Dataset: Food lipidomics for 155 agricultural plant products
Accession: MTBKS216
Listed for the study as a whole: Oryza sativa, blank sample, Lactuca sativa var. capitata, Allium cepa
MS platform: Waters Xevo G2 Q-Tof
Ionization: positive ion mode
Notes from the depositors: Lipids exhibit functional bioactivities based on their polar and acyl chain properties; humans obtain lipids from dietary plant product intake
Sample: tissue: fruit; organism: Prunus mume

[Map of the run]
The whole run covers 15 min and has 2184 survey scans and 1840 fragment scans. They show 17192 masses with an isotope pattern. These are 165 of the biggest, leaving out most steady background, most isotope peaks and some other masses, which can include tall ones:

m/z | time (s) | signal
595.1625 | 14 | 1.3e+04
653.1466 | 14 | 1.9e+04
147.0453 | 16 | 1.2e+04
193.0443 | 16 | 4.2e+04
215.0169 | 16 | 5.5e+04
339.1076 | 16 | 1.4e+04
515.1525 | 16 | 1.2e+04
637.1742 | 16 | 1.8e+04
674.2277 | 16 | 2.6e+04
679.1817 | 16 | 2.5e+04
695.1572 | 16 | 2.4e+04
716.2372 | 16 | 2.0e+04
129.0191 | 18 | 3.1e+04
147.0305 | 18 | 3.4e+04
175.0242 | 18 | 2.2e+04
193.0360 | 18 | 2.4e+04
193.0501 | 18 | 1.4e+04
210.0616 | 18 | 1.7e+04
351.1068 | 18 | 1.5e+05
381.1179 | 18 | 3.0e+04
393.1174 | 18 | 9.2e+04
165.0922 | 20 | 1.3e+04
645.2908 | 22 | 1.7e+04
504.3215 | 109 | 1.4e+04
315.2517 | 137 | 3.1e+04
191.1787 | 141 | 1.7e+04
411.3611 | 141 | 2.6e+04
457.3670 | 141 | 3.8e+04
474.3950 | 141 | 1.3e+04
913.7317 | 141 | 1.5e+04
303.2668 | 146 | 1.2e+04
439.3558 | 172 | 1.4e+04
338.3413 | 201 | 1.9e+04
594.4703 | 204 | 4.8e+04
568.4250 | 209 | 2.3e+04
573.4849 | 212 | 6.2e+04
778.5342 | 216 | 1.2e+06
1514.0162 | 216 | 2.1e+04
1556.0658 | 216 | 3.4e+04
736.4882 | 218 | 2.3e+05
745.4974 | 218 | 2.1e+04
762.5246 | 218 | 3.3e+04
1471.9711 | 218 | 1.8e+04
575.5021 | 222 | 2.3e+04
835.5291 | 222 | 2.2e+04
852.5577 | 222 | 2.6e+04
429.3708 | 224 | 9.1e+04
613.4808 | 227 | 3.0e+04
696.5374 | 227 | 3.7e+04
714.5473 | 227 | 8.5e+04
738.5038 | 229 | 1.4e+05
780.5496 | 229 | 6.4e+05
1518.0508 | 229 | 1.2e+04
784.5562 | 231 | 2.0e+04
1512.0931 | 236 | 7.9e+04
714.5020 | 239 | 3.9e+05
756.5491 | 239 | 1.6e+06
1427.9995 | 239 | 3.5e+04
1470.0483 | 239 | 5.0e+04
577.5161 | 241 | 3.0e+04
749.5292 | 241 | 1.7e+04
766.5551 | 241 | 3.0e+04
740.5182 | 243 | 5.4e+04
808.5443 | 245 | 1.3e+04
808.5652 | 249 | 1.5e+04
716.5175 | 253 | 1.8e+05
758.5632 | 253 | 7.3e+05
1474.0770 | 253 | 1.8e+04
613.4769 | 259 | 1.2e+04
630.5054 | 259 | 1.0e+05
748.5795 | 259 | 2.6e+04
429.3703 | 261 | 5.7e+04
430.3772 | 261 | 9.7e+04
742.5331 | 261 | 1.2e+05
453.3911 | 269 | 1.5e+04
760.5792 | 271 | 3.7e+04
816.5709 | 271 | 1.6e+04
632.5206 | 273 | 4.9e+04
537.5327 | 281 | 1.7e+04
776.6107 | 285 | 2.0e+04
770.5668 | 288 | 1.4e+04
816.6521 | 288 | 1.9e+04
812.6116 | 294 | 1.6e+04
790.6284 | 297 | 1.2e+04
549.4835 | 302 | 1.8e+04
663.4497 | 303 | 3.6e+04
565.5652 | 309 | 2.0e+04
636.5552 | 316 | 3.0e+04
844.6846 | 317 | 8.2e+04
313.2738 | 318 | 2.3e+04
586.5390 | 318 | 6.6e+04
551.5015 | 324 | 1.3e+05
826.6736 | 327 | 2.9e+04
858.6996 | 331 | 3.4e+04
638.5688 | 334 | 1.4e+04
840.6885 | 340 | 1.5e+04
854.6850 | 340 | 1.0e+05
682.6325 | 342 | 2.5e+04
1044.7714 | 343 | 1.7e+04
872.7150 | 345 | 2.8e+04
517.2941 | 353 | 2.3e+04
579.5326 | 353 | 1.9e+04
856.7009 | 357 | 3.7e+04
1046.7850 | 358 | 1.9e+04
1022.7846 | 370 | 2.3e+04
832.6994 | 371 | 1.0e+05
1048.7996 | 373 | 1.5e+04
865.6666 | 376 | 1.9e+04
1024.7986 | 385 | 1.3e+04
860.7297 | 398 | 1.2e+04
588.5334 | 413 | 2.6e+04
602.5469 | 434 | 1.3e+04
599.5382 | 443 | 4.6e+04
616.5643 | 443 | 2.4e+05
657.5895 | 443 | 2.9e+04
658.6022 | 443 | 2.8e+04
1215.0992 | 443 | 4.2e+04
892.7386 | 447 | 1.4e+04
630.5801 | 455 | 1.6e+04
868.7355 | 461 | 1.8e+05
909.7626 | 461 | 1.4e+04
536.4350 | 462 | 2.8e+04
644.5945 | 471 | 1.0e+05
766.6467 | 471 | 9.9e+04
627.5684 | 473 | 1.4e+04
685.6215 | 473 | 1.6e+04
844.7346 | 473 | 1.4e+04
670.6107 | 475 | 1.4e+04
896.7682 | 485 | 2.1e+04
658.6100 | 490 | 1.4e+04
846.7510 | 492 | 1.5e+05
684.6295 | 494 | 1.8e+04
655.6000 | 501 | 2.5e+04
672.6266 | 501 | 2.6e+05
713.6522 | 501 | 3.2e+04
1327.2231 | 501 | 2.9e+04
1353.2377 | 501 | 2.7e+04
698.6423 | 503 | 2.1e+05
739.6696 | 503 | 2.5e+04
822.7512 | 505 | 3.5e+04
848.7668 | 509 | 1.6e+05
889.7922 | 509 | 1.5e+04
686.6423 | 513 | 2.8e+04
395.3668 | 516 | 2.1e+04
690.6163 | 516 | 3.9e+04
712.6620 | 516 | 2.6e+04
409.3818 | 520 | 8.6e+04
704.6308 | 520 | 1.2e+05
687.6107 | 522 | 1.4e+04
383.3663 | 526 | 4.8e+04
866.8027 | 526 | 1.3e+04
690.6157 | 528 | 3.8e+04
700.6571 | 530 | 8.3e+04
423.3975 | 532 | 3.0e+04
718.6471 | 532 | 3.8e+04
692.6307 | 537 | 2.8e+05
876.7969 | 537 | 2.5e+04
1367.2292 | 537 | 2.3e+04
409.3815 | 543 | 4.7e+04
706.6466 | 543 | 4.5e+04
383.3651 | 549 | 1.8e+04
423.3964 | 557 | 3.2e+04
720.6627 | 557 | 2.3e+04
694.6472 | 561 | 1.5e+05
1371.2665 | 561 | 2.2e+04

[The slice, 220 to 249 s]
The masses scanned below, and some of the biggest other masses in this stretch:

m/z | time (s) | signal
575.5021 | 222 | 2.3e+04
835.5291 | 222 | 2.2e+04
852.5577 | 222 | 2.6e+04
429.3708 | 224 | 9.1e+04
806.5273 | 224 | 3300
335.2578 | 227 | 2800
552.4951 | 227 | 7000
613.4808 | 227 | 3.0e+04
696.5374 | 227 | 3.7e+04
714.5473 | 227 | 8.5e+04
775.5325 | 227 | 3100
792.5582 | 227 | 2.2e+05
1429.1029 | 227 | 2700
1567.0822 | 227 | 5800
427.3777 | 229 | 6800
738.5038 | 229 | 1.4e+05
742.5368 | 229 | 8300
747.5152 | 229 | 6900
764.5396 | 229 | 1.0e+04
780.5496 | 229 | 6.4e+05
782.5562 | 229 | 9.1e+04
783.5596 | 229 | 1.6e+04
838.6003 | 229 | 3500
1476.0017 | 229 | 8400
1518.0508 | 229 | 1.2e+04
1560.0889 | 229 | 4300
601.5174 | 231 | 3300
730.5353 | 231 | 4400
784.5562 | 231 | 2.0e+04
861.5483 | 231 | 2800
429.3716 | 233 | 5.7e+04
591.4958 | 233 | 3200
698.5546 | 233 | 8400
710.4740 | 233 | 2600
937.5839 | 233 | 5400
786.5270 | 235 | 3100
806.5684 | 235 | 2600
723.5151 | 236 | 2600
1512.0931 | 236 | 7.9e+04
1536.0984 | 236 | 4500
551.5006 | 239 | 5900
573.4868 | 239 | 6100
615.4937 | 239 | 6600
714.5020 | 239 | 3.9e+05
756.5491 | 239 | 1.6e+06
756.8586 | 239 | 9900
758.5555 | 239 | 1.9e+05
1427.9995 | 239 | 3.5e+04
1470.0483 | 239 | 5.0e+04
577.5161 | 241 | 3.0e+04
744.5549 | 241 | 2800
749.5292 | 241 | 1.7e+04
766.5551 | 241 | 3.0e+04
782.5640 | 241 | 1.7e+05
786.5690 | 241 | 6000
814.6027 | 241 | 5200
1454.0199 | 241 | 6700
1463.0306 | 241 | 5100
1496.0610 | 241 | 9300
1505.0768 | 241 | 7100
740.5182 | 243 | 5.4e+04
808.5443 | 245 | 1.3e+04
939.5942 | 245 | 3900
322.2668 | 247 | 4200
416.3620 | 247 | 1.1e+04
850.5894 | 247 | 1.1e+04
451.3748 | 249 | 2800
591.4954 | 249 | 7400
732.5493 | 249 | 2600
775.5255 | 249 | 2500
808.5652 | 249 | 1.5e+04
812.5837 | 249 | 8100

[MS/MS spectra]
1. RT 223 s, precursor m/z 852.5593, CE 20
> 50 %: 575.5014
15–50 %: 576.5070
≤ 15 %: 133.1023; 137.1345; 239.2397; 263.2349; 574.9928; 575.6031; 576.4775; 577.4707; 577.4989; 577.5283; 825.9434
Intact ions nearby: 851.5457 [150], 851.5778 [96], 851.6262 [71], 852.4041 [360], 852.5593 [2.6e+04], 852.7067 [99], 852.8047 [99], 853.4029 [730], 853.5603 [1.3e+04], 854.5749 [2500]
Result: Lipid: PI 34:2 (C43H79O13P, [M+NH4]+).
Peak formulas, by exact mass: 575.5014: C37H67O4+; 576.4775: C32H67NO5P+; 577.4989: C40H65O2+

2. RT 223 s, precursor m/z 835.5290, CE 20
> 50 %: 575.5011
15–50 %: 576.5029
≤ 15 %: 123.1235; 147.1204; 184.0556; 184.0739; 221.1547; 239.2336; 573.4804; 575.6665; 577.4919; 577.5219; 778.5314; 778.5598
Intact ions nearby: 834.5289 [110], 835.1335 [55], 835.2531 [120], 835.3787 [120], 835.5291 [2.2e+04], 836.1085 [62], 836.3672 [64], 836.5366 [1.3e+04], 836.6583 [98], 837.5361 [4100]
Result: Elutes with scan 1, and together they fit one molecule, C43H79O13P, as [M+NH4]+ there and [M+H]+ here. A weak lead: PI 34:2, C43H79O13P, [M+H]+. (p = 0.63).
Peak formulas, by exact mass: 575.5011: C37H67O4+; 577.5219: C37H69O4+

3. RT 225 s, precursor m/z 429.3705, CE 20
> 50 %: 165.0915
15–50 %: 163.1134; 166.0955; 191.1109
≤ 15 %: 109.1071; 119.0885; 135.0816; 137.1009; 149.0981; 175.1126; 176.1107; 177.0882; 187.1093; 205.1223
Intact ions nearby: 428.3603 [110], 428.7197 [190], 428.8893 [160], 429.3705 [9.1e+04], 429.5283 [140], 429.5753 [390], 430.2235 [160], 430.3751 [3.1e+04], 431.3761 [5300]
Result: Ion formula C29H49O2+; adduct and structure open. A better scan would help confirm this. (p = 0.93).
Peak formulas, by exact mass: 165.0915: C10H13O2+; 175.1126: C12H15O+; 205.1223: C13H17O2+

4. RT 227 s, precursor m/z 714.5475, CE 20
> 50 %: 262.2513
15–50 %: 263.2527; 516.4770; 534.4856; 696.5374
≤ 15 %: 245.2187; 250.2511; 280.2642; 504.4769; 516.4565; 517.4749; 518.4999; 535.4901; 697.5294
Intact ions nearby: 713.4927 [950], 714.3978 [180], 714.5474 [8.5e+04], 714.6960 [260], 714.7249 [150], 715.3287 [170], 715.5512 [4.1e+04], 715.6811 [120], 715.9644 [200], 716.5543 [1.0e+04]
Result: Ion formula C40H76NO9+; adduct and structure open.

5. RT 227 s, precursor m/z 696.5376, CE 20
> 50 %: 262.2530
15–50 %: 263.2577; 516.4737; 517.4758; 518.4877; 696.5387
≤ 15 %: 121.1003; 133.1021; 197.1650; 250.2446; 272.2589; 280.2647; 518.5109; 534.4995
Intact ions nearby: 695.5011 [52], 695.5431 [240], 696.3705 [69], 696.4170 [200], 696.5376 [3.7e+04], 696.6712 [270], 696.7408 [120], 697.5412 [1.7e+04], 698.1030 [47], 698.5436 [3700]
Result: Appears at about the same time as scan 4, which has this ion among its fragments, so it may be a piece broken off in the ion source. From this scan alone: Ion formula C40H74NO8+; adduct and structure open. (p = 1.00). Likely class: Sphingolipids.
Peak formulas, by exact mass: 121.1003: C9H13+; 133.1021: C10H13+; 262.2530: C18H32N+; 272.2589: C16H34NO2+; 280.2647: C18H34NO+; 696.5387: precursor

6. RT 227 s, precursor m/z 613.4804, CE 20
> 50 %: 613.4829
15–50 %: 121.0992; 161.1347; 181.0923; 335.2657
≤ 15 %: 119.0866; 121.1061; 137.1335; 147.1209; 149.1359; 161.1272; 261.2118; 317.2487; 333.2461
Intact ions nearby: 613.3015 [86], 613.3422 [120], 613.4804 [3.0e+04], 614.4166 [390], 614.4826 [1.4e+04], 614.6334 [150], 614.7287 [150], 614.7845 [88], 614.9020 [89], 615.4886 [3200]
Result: Ion formula C39H65O5+; adduct and structure open. A better scan would help confirm this. Much of the strong signal is not assigned to this ion.

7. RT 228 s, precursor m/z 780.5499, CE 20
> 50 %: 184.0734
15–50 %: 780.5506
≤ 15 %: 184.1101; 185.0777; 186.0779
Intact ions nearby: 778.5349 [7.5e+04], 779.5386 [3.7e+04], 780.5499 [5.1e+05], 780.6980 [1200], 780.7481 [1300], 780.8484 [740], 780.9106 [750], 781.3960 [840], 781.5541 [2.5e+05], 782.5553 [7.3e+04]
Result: Likely formula C44H78NO8P ([M+H]+, ion C44H79NO8P+). (p = 0.97). Likely class: Glycerophospholipids.
Peak formulas, by exact mass: 184.0734: C5H15NO4P+; 780.5506: precursor

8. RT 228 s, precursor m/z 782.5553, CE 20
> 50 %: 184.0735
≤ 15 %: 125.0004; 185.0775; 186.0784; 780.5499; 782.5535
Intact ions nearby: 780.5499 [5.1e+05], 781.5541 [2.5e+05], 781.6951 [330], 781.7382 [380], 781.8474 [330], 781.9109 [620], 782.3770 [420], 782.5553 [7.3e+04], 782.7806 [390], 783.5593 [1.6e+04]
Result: Probably PC 36:5, C44H78NO8P, as [M+H]+. The selected precursor is its M+2 isotope peak. (p = 0.85)

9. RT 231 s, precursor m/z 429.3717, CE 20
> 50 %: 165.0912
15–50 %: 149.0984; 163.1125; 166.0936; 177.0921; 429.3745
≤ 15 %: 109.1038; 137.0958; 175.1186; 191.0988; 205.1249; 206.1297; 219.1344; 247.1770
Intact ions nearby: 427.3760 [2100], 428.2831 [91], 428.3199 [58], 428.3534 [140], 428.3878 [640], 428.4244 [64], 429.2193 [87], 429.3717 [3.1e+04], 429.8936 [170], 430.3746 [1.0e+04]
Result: Ion formula C29H49O2+; adduct and structure open. A better scan would help confirm this. (p = 0.95).
Peak formulas, by exact mass: 137.0958: C9H13O+; 163.1125: C11H15O+; 165.0912: C10H13O2+; 429.3745: precursor

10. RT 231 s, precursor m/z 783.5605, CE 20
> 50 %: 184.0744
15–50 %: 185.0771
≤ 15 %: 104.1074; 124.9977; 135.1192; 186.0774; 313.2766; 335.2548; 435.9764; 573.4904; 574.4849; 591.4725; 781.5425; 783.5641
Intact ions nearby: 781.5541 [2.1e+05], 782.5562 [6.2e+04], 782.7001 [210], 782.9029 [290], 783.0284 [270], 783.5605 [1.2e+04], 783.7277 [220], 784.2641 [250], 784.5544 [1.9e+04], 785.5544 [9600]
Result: Best ion formula, uncertain: C43H80N2O8P+. This ion alone may not settle the call.

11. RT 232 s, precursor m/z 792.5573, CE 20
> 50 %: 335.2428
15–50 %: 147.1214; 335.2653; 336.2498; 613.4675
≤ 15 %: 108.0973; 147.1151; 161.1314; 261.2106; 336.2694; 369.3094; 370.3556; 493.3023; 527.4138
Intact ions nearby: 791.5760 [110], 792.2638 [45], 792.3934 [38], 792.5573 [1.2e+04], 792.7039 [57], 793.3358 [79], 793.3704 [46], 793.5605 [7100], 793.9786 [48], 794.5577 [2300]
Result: Best ion formula, uncertain: C45H78NO10+. (p = 0.55).
Peak formulas, by exact mass: 335.2428: C17H35O6+; 493.3023: C24H45O10+; 613.4675: C35H65O8+

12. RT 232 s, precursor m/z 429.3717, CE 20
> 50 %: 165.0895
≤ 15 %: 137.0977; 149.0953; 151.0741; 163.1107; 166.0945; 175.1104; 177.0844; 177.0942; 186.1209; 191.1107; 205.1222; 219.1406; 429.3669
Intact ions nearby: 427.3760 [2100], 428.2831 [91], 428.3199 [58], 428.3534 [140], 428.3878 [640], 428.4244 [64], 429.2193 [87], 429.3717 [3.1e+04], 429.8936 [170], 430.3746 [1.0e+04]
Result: Best ion formula, uncertain: C29H49O2+. A better scan would help confirm this.

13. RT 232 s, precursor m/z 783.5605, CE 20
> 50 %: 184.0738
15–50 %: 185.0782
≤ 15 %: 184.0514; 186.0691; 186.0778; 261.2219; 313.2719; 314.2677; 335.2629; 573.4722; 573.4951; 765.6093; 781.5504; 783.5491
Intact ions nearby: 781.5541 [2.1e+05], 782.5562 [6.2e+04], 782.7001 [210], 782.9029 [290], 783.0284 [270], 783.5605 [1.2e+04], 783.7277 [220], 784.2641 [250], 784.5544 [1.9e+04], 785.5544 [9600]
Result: Best ion formula, uncertain: C43H80N2O8P+. This ion alone may not settle the call. (p = 0.61).
Peak formulas, by exact mass: 184.0738: C5H15NO4P+

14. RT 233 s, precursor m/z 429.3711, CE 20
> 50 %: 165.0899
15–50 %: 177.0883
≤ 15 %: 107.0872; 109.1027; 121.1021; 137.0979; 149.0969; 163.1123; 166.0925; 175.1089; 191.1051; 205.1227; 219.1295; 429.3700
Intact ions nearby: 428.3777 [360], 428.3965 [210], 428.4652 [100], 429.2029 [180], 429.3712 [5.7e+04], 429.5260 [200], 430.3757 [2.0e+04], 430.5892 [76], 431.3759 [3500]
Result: Ion formula C29H49O2+; adduct and structure open. A better scan would help confirm this.

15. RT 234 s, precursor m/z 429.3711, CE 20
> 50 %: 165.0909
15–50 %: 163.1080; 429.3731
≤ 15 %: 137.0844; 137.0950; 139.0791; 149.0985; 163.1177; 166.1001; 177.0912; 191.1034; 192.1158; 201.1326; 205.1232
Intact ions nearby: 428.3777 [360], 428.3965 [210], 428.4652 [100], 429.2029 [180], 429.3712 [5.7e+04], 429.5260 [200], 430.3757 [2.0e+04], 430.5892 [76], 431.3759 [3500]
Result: Ion formula C29H49O2+; adduct and structure open. A better scan would help confirm this. (p = 0.95).
Peak formulas, by exact mass: 165.0909: C10H13O2+; 177.0912: C11H13O2+; 205.1232: C13H17O2+; 429.3731: precursor

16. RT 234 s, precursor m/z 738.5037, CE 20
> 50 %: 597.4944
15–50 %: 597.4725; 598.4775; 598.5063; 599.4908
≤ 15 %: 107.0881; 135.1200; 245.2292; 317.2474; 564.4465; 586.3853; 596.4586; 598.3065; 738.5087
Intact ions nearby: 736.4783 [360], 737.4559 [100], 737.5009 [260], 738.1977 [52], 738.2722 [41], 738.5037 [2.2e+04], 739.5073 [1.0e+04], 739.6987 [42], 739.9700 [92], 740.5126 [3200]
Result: Ion formula C41H73NO8P+; adduct and structure open.

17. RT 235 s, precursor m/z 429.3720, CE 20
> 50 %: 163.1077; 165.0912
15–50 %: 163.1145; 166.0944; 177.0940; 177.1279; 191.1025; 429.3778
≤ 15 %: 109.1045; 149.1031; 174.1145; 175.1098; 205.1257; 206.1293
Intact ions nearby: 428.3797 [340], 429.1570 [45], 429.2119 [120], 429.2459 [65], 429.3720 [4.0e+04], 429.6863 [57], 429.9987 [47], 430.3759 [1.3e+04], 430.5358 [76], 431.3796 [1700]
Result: Best ion formula, uncertain: C29H49O2+. Much of the strong signal is not assigned to this ion.

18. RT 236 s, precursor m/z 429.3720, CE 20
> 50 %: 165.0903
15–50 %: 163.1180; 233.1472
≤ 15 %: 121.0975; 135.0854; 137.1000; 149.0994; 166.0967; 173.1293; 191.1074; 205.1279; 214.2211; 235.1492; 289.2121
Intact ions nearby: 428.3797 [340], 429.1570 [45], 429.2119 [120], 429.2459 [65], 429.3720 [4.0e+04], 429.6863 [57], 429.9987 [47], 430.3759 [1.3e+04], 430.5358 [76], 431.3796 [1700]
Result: Best ion formula, uncertain: C29H49O2+. (p = 0.80).
Peak formulas, by exact mass: 165.0903: C10H13O2+; 191.1074: C12H15O2+

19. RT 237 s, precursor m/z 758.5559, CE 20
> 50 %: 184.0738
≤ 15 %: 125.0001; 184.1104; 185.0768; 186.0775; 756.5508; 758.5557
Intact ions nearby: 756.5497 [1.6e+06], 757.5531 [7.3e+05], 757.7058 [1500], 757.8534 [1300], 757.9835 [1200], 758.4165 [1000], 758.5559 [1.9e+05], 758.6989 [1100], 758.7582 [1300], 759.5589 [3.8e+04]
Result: Probably PC 34:3, C42H78NO8P, as [M+H]+. The selected precursor is its M+2 isotope peak. (p = 0.82)

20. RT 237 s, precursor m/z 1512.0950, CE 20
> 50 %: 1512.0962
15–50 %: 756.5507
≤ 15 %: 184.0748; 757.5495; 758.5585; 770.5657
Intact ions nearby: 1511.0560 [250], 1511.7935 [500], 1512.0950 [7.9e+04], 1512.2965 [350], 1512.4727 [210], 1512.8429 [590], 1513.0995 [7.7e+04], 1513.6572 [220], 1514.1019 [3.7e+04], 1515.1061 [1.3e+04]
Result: Ion formula C84H157N2O16P2+; adduct and structure open. This ion alone may not settle the call.

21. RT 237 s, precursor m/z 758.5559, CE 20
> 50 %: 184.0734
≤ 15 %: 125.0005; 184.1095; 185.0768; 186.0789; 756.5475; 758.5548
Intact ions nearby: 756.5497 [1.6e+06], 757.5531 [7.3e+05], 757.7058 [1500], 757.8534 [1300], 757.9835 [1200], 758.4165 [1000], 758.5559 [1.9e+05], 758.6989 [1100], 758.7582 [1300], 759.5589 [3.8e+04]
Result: Probably PC 34:3, C42H78NO8P, as [M+H]+. The selected precursor is its M+2 isotope peak. (p = 0.77)

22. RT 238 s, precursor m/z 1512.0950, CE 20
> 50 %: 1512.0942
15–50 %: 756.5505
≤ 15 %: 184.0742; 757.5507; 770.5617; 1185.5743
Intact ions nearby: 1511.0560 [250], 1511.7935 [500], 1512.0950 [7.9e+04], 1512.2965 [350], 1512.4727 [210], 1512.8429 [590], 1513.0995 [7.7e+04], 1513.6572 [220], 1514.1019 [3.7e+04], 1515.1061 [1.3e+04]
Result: Ion formula C84H157N2O16P2+; adduct and structure open. This ion alone may not settle the call.

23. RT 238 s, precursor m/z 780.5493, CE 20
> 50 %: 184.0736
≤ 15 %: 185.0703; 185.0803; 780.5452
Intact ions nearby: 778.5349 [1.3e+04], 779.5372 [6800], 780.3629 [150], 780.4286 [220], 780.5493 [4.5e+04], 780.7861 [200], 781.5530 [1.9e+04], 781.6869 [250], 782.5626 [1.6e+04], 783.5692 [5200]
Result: Likely formula C44H78NO8P ([M+H]+, ion C44H79NO8P+). (p = 0.85). Likely class: Glycerophospholipids.
Peak formulas, by exact mass: 184.0736: C5H15NO4P+; 780.5452: precursor

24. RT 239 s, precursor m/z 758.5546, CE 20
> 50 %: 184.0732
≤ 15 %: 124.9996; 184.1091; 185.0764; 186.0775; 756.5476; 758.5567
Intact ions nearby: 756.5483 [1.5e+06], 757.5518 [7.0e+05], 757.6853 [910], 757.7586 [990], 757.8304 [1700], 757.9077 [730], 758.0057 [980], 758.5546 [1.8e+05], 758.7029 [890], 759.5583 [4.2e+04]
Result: Probably PC 34:3, C42H78NO8P, as [M+H]+. The selected precursor is its M+2 isotope peak. (p = 0.88)

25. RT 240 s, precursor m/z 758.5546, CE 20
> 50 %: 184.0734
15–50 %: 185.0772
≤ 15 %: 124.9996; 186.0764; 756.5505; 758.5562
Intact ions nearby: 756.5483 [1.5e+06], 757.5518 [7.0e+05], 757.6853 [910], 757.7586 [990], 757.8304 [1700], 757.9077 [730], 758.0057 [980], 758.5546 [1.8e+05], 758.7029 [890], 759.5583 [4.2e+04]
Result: Probably PC 34:3, C42H78NO8P, as [M+H]+. The selected precursor is its M+2 isotope peak. (p = 0.88)

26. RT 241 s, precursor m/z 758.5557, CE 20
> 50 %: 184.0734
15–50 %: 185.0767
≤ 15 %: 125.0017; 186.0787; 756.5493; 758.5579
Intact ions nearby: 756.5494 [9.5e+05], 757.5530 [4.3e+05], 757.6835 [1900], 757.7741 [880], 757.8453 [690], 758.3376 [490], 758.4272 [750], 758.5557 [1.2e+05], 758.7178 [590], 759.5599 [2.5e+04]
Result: Probably PC 34:3, C42H78NO8P, as [M+H]+. The selected precursor is its M+2 isotope peak. (p = 0.88)

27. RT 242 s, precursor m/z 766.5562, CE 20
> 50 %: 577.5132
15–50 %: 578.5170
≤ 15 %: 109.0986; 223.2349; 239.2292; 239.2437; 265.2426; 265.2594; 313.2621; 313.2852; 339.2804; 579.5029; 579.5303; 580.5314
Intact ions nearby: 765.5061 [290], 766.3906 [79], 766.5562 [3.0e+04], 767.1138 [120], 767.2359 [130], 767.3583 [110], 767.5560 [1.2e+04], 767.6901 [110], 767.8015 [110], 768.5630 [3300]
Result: Ion formula C40H81NO10P+; adduct and structure open. (p = 0.99) Likely class: Glycerophospholipids.

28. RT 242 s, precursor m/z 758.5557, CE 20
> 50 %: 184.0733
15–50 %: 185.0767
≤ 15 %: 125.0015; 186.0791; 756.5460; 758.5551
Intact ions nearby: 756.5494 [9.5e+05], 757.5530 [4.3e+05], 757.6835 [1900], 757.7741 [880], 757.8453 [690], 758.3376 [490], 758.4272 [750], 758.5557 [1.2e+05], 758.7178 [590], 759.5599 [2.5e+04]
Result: Probably PC 34:3, C42H78NO8P, as [M+H]+. The selected precursor is its M+2 isotope peak. (p = 0.88)

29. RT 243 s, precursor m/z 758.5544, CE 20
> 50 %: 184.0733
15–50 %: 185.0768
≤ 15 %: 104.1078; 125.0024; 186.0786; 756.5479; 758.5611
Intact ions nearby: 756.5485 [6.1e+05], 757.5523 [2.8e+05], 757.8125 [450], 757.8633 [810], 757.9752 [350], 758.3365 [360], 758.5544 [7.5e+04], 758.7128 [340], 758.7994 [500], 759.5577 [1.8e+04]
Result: Probably PC 34:3, C42H78NO8P, as [M+H]+. The selected precursor is its M+2 isotope peak. (p = 0.82)

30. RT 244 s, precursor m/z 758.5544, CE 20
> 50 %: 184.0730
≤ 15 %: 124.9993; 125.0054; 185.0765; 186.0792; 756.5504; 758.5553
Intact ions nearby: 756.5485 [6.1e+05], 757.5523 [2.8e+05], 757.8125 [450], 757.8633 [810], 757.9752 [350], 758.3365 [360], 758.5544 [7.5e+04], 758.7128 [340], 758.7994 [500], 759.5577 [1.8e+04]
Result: Probably PC 34:3, C42H78NO8P, as [M+H]+. The selected precursor is its M+2 isotope peak. (p = 0.82)

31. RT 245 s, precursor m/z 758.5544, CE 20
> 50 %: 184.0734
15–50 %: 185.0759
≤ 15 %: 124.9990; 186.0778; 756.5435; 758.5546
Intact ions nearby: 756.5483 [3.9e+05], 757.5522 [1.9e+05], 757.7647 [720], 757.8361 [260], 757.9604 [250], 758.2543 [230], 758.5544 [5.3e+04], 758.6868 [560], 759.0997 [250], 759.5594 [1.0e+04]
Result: Probably PC 34:3, C42H78NO8P, as [M+H]+. The selected precursor is its M+2 isotope peak. (p = 0.81)

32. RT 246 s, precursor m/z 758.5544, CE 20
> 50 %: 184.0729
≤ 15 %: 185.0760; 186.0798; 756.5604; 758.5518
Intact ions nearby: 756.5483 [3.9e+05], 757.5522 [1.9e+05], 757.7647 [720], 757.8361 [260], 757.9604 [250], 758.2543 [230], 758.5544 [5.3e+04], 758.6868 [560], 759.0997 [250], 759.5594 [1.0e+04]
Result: Probably PC 34:3, C42H78NO8P, as [M+H]+. The selected precursor is its M+2 isotope peak. (p = 0.85)

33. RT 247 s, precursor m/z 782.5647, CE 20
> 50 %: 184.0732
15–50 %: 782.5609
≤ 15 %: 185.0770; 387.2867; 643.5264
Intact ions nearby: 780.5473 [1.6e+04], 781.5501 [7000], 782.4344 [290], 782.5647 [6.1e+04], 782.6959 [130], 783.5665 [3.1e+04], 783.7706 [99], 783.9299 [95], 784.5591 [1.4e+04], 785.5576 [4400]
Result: Likely formula C44H80NO8P ([M+H]+, ion C44H81NO8P+). (p = 0.89). Likely class: Glycerophospholipids.
Peak formulas, by exact mass: 184.0732: C5H15NO4P+; 782.5609: precursor

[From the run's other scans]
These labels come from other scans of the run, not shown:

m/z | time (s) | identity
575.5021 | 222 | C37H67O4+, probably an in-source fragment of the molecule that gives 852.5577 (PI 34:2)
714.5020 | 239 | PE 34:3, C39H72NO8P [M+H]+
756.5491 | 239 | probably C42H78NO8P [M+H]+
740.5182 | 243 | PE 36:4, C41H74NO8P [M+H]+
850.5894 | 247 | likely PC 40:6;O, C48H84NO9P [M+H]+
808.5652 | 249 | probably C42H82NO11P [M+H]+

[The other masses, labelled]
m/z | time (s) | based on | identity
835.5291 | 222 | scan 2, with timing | probably [M+H]+ of the molecule that gives 852.5577 (PI 34:2)
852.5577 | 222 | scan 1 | PI 34:2, C43H79O13P [M+NH4]+
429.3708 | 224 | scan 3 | probably C29H49O2+
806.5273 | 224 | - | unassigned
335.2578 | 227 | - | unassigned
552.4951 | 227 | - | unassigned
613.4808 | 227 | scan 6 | probably C39H65O5+ (the spectrum may be mixed)
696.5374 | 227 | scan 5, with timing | C40H74NO8+, probably an in-source fragment of the molecule that gives 714.5473 (C40H76NO9+)
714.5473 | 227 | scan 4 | probably C40H76NO9+
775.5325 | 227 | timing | probably [M+H]+ of the molecule that gives 792.5582 (tentatively C45H74O10)
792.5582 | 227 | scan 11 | tentatively C45H78NO10+, which with 775.5325 and 1567.0822 fits [M+NH4]+ of C45H74O10
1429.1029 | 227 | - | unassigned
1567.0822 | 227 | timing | probably [2M+NH4]+ of the molecule that gives 792.5582 (tentatively C45H74O10)
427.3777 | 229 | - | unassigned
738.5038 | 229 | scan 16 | probably C41H73NO8P+
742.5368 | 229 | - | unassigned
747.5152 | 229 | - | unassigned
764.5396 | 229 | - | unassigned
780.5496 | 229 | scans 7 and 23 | probably C44H78NO8P [M+H]+
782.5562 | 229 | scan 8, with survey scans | probably an isotope peak of 780.5496
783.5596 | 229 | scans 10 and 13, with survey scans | probably an isotope peak of 780.5496, and not the ion that its scan alone suggests
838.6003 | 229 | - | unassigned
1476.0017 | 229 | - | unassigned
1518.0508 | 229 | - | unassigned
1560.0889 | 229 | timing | probably [2M+H]+ of the molecule that gives 780.5496 (C44H78NO8P)
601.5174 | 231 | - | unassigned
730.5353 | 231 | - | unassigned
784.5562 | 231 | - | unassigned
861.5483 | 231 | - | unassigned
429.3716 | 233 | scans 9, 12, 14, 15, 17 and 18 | probably C29H49O2+
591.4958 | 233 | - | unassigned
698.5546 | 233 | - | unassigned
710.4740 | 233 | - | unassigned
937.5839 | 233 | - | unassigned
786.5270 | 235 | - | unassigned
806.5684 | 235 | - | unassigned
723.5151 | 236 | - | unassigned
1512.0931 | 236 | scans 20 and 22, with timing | probably [2M+H]+ of the molecule that gives 756.5491 (C42H78NO8P)
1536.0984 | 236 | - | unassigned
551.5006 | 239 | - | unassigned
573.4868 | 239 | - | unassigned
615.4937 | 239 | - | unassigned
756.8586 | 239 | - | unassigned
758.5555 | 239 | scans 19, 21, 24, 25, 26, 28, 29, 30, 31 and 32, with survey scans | probably an isotope peak of 756.5491
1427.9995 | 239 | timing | probably [2M+H]+ of the molecule that gives 714.5020 (PE 34:3)
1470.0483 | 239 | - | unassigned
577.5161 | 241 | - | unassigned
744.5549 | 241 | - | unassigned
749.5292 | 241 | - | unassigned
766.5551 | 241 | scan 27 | C40H81NO10P+
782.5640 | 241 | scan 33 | probably C44H80NO8P [M+H]+
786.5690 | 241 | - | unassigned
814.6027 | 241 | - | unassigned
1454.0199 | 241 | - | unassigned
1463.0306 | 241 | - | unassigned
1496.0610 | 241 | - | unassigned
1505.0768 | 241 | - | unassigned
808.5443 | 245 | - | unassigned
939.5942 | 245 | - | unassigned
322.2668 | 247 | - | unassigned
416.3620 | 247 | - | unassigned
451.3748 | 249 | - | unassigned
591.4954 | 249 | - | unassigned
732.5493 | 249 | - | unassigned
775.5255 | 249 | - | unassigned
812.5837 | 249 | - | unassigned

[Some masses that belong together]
- At 222 s, 3 masses probably come from one molecule, PI 34:2 (C43H79O13P): 852.5577 [M+NH4]+, 835.5291 [M+H]+ and 575.5021 fragment.
- At 227 s, 3 masses probably come from one molecule, C45H74O10: 792.5582 [M+NH4]+, 775.5325 [M+H]+ and 1567.0822 [2M+NH4]+.
- At 229 s, 2 masses probably come from one molecule, C44H78NO8P: 780.5496 [M+H]+ and 1560.0889 [2M+H]+.
- At 239 s, 2 masses probably come from one molecule, PE 34:3 (C39H72NO8P): 714.5020 [M+H]+ and 1427.9995 [2M+H]+.
- At 239 s, 2 masses probably come from one molecule, C42H78NO8P: 756.5491 [M+H]+ and 1512.0931 [2M+H]+.